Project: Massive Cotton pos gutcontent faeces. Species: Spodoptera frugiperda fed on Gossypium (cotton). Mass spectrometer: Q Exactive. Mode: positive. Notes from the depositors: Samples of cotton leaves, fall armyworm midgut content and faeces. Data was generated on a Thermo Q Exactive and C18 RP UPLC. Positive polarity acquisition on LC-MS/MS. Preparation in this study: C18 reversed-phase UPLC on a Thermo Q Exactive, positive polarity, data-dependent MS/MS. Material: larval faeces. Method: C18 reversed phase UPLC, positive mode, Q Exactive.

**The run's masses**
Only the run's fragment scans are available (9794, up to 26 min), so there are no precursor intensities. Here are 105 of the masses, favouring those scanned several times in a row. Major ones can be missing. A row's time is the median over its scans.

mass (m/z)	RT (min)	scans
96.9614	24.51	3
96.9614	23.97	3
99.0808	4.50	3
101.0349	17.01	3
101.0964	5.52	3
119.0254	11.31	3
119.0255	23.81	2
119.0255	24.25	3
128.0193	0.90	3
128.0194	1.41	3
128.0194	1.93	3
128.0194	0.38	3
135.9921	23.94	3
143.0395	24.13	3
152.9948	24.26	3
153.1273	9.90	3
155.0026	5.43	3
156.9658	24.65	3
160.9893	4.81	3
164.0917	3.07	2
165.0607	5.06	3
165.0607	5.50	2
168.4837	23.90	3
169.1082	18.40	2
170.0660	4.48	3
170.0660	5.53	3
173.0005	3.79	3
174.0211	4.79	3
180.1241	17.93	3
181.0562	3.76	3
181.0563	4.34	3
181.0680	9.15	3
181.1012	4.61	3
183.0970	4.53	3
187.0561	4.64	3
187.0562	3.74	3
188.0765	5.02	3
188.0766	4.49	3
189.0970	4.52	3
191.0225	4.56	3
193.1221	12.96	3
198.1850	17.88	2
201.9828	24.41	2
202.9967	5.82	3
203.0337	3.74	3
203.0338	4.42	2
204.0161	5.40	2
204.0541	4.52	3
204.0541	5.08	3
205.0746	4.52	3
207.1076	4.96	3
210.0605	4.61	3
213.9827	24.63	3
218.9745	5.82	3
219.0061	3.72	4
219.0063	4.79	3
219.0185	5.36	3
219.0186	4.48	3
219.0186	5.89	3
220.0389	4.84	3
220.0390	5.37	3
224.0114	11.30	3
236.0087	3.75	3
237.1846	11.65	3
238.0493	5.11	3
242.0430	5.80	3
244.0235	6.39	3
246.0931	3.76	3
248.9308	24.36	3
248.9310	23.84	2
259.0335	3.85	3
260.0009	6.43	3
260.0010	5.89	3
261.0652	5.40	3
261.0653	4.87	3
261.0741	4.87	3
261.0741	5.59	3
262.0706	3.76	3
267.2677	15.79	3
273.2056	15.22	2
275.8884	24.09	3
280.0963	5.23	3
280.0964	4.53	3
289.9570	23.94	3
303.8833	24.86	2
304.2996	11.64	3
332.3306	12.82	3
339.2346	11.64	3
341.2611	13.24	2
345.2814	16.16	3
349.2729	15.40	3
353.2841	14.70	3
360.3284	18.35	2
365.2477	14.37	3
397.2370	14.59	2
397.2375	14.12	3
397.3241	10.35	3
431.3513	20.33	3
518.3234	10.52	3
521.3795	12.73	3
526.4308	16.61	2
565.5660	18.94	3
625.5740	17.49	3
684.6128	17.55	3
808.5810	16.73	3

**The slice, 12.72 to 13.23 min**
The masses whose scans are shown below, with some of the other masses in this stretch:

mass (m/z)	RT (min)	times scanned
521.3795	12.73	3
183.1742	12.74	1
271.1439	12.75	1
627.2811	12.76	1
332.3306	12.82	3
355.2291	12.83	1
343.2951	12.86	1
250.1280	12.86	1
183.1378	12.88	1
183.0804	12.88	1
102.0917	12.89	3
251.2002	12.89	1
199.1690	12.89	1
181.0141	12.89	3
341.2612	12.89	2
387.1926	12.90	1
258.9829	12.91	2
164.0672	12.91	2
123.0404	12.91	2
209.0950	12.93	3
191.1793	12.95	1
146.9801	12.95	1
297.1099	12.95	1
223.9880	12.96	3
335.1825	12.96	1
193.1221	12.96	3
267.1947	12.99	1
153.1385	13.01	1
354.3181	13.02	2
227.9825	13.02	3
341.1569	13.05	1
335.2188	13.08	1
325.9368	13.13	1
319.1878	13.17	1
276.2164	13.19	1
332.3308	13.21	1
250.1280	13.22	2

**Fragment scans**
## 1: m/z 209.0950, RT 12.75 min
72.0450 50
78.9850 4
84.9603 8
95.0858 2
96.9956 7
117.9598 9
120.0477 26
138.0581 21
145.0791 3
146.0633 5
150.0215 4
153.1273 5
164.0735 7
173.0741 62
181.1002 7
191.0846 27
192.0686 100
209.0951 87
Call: Best ion formula, uncertain: C7H17N2O3S+. This spectrum alone may not be enough to confirm it. Estimated probability 0.78.
Peak assignments: m/z 209.0951 precursor | m/z 192.0686 C7H14NO3S+ (loss of NH3) | m/z 191.0846 C7H15N2O2S+ (loss of H2O) | m/z 181.1002 C6H17N2O2S+ (loss of CO) | m/z 173.0741 C7H13N2OS+ (loss of 2 H2O) | m/z 164.0735 C6H14NO2S+ (loss of CH3NO) | m/z 146.0633 C6H12NOS+ (loss of CH5NO2) | m/z 138.0581 C4H12NO2S+ (loss of C3H5NO) | m/z 120.0477 C4H10NOS+ (loss of C3H7NO2) | m/z 96.9956 CH5O3S+ | m/z 78.9850 CH3O2S+ | m/z 72.0450 C3H6NO+

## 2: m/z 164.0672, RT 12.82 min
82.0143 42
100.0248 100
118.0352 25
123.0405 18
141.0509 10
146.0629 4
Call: Likely magnesium adduct ion: MgC6H10N3O+. Estimated probability 0.56.

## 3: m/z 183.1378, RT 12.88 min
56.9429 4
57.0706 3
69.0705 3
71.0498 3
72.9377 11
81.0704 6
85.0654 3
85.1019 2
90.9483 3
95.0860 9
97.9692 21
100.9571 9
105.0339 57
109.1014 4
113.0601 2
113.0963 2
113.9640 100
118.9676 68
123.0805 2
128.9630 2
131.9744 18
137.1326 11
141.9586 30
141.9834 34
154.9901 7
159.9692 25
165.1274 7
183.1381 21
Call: Best ion formula, uncertain: C11H19O2+. This spectrum alone may not be enough to confirm it. Some main peaks are unassigned, so the spectrum may be mixed.

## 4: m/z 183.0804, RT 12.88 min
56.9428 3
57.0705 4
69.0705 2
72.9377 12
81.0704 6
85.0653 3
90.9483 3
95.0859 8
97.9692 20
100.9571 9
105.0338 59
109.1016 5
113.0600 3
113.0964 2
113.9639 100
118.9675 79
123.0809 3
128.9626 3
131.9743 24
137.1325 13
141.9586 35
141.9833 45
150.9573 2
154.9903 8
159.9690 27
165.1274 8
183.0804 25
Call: The ion is C13H11O+. Some main peaks are unassigned, so the spectrum may be mixed.

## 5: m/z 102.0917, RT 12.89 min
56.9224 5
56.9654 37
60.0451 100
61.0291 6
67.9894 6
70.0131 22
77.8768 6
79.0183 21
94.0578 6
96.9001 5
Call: Losses from the precursor: C3H6 to 60.0451. Fragments with one fitting formula: 60.0451 C2H6NO+.

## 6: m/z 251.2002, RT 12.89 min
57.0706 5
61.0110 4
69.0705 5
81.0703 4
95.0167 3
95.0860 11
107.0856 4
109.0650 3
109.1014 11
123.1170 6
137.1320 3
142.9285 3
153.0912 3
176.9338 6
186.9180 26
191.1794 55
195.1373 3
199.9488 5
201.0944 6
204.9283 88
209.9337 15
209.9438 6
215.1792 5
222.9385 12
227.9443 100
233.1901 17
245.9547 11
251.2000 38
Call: C16H27O2+; most likely C16H26O2 as [M+H]+. No structure assigned. Some main peaks are unassigned, so the spectrum may be mixed.

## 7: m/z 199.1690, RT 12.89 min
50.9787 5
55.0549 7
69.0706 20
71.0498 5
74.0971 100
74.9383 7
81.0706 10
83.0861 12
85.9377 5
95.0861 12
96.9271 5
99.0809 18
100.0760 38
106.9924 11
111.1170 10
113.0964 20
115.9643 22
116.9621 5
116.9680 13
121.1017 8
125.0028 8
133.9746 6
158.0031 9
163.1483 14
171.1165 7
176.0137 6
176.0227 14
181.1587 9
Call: The ion is C12H23O2+.

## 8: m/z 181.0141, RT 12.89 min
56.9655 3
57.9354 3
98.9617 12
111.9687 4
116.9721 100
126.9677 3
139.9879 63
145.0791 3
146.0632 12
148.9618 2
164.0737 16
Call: Likely inorganic or metal-containing ion. Estimated probability 0.80.

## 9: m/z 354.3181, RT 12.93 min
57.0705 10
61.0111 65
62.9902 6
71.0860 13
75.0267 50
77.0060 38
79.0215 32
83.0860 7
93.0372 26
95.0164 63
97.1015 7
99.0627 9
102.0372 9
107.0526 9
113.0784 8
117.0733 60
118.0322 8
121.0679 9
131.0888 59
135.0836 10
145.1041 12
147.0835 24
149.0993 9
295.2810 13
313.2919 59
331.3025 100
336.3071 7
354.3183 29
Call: Fragments with one fitting formula: 97.1015 C7H13+, 83.0860 C6H11+, 71.0860 C5H11+, 57.0705 C4H9+.

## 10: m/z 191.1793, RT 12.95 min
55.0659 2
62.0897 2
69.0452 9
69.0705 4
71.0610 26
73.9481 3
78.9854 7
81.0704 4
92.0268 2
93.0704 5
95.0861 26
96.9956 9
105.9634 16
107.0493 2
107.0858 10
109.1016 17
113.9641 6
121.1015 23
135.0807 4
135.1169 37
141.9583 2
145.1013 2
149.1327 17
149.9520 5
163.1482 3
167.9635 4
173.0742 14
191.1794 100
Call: The ion is C14H23+. Estimated probability 0.99.
Peak assignments: m/z 191.1794 precursor | m/z 163.1482 C12H19+ (loss of C2H4) | m/z 149.1327 C11H17+ (loss of C3H6) | m/z 135.1169 C10H15+ (loss of C4H8) | m/z 121.1015 C9H13+ (loss of C5H10) | m/z 109.1016 C8H13+ (loss of C6H10) | m/z 107.0858 C8H11+ (loss of C6H12) | m/z 95.0861 C7H11+ (loss of C7H12) | m/z 93.0704 C7H9+ (loss of C7H14) | m/z 81.0704 C6H9+ | m/z 69.0705 C5H9+

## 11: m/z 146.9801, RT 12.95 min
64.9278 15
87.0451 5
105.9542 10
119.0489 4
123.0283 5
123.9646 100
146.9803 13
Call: Likely magnesium adduct ion: MgC2H4N2O2Cl+. Estimated probability 0.69.

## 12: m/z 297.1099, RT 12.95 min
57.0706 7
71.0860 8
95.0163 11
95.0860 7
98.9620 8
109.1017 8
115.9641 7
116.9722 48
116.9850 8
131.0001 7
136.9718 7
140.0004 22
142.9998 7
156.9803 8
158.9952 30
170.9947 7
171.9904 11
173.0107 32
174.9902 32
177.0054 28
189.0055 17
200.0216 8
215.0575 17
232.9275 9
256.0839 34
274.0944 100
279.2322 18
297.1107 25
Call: Fragments with one fitting formula: 109.1017 C8H13+, 95.0860 C7H11+, 71.0860 C5H11+, 57.0706 C4H9+.

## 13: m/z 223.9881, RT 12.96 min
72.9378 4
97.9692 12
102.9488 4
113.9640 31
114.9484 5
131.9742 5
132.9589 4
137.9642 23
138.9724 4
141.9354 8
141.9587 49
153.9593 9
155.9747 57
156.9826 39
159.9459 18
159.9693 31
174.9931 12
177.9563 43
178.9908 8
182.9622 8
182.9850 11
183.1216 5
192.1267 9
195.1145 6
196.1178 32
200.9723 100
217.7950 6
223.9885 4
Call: Likely inorganic or metal-containing ion. Estimated probability 0.80.

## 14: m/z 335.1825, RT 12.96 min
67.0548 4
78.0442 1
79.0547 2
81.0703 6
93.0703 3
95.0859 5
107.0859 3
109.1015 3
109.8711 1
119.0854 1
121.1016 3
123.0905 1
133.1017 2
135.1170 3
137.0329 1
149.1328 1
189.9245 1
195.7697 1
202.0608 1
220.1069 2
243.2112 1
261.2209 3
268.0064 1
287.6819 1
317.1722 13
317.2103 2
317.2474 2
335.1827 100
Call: Best ion formula, uncertain: C17H28NaO5+. Estimated probability 0.61.
Peak assignments: m/z 335.1827 precursor | m/z 317.1722 C17H26NaO4+ (loss of H2O) | m/z 149.1328 C11H17+ | m/z 135.1170 C10H15+ | m/z 133.1017 C10H13+ | m/z 121.1016 C9H13+ | m/z 119.0854 C9H11+ | m/z 109.1015 C8H13+ | m/z 107.0859 C8H11+ | m/z 95.0859 C7H11+ | m/z 93.0703 C7H9+ | m/z 81.0703 C6H9+ | m/z 79.0547 C6H7+ | m/z 67.0548 C5H7+

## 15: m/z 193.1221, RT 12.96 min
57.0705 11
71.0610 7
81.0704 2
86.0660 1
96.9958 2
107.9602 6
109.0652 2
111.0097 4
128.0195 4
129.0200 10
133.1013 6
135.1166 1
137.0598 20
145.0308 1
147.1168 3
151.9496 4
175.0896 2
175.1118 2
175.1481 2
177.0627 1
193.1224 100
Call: C12H17O2+; most likely C12H16O2 as [M+H]+. No structure assigned. Estimated probability 0.85.
Peak assignments: m/z 193.1224 precursor | m/z 175.1118 C12H15O+ (loss of H2O) | m/z 147.1168 C11H15+ (loss of CH2O2) | m/z 137.0598 C8H9O2+ (loss of C4H8) | m/z 135.1166 C10H15+ (loss of C2H2O2) | m/z 133.1013 C10H13+ (loss of C2H4O2) | m/z 109.0652 C7H9O+ (loss of C5H8O) | m/z 81.0704 C6H9+ | m/z 57.0705 C4H9+

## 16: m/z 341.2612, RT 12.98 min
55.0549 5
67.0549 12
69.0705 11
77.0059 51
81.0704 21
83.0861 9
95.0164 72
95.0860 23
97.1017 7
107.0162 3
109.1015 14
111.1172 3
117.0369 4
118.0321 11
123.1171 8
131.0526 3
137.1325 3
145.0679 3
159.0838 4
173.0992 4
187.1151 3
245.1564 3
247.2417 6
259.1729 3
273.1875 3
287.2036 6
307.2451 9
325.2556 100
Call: Fragments with one fitting formula: 123.1171 C9H15+, 109.1015 C8H13+, 97.1017 C7H13+, 95.0860 C7H11+, 83.0861 C6H11+, 81.0704 C6H9+, 69.0705 C5H9+, 67.0549 C5H7+, 55.0549 C4H7+.

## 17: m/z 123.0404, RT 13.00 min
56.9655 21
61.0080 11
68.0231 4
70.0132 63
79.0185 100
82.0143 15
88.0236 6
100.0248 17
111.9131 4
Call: Likely magnesium adduct ion: MgC4H7N2O+. Estimated probability 0.75.

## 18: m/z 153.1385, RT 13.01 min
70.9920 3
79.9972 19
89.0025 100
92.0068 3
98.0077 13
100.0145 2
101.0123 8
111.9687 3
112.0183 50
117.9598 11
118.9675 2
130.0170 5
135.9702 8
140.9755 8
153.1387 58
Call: The ion is C9H17N2+. Another ion of the same compound would help confirm this. Some main peaks are unassigned, so the spectrum may be mixed.

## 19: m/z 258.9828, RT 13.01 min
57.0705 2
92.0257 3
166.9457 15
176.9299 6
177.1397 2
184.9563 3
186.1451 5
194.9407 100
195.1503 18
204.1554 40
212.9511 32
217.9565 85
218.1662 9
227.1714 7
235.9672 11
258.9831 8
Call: Likely inorganic or metal-containing ion. Estimated probability 0.80.

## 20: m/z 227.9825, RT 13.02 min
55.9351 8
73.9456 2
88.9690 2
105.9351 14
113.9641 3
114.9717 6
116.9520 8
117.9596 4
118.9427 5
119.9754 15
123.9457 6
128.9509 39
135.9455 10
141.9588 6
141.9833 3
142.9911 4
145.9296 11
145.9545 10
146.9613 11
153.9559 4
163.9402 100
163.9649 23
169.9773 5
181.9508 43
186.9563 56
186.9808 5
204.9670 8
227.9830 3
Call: Likely inorganic or metal-containing ion. Estimated probability 0.80.

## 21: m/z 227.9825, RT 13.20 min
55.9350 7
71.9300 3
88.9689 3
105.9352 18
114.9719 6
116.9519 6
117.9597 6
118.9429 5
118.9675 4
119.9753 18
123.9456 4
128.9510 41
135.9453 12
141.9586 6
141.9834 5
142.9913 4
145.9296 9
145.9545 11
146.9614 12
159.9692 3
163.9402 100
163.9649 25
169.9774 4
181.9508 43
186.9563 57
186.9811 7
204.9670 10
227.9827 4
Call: Likely inorganic or metal-containing ion. Estimated probability 0.80.

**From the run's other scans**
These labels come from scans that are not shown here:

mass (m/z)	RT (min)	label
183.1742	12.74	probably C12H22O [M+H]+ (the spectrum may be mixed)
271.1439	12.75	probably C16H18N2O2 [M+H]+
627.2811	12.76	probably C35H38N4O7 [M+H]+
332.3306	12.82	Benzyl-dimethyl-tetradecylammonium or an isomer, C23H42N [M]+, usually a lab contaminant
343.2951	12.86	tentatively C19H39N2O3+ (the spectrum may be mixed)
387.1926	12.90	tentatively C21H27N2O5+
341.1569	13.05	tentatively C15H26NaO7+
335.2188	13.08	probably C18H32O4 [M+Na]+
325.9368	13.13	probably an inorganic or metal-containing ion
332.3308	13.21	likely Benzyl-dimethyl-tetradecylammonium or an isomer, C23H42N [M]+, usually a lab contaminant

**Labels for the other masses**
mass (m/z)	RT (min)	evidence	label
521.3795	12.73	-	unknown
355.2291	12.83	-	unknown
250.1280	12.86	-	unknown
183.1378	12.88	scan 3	tentatively C11H19O2+ (the spectrum may be mixed)
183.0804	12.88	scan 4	probably C13H11O+ (the spectrum may be mixed)
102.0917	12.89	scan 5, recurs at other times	unknown (perhaps background, or a peak's tail)
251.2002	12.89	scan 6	probably C16H26O2 [M+H]+ (the spectrum may be mixed)
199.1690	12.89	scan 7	probably C12H23O2+
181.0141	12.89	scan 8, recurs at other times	probably an inorganic or metal-containing ion (perhaps background, or a peak's tail)
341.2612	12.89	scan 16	unknown
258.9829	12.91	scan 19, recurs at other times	probably an inorganic or metal-containing ion (perhaps background, or a peak's tail)
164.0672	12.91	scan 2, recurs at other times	probably a magnesium adduct ion (perhaps background, or a peak's tail)
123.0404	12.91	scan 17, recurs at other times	probably a magnesium adduct ion (perhaps background, or a peak's tail)
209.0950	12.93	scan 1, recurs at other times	tentatively C7H17N2O3S+ (perhaps background, or a peak's tail)
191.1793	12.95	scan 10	C14H23+
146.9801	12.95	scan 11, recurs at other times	probably a magnesium adduct ion (perhaps background, or a peak's tail)
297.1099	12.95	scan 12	unknown
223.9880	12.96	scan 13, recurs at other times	probably an inorganic or metal-containing ion (perhaps background, or a peak's tail)
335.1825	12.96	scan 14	tentatively C17H28NaO5+
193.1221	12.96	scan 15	probably C12H16O2 [M+H]+
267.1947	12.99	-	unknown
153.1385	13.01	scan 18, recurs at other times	probably C9H17N2+ (the spectrum may be mixed) (perhaps background, or a peak's tail)
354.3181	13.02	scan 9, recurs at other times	unknown (perhaps background, or a peak's tail)
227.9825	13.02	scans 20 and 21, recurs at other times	probably an inorganic or metal-containing ion (perhaps background, or a peak's tail)
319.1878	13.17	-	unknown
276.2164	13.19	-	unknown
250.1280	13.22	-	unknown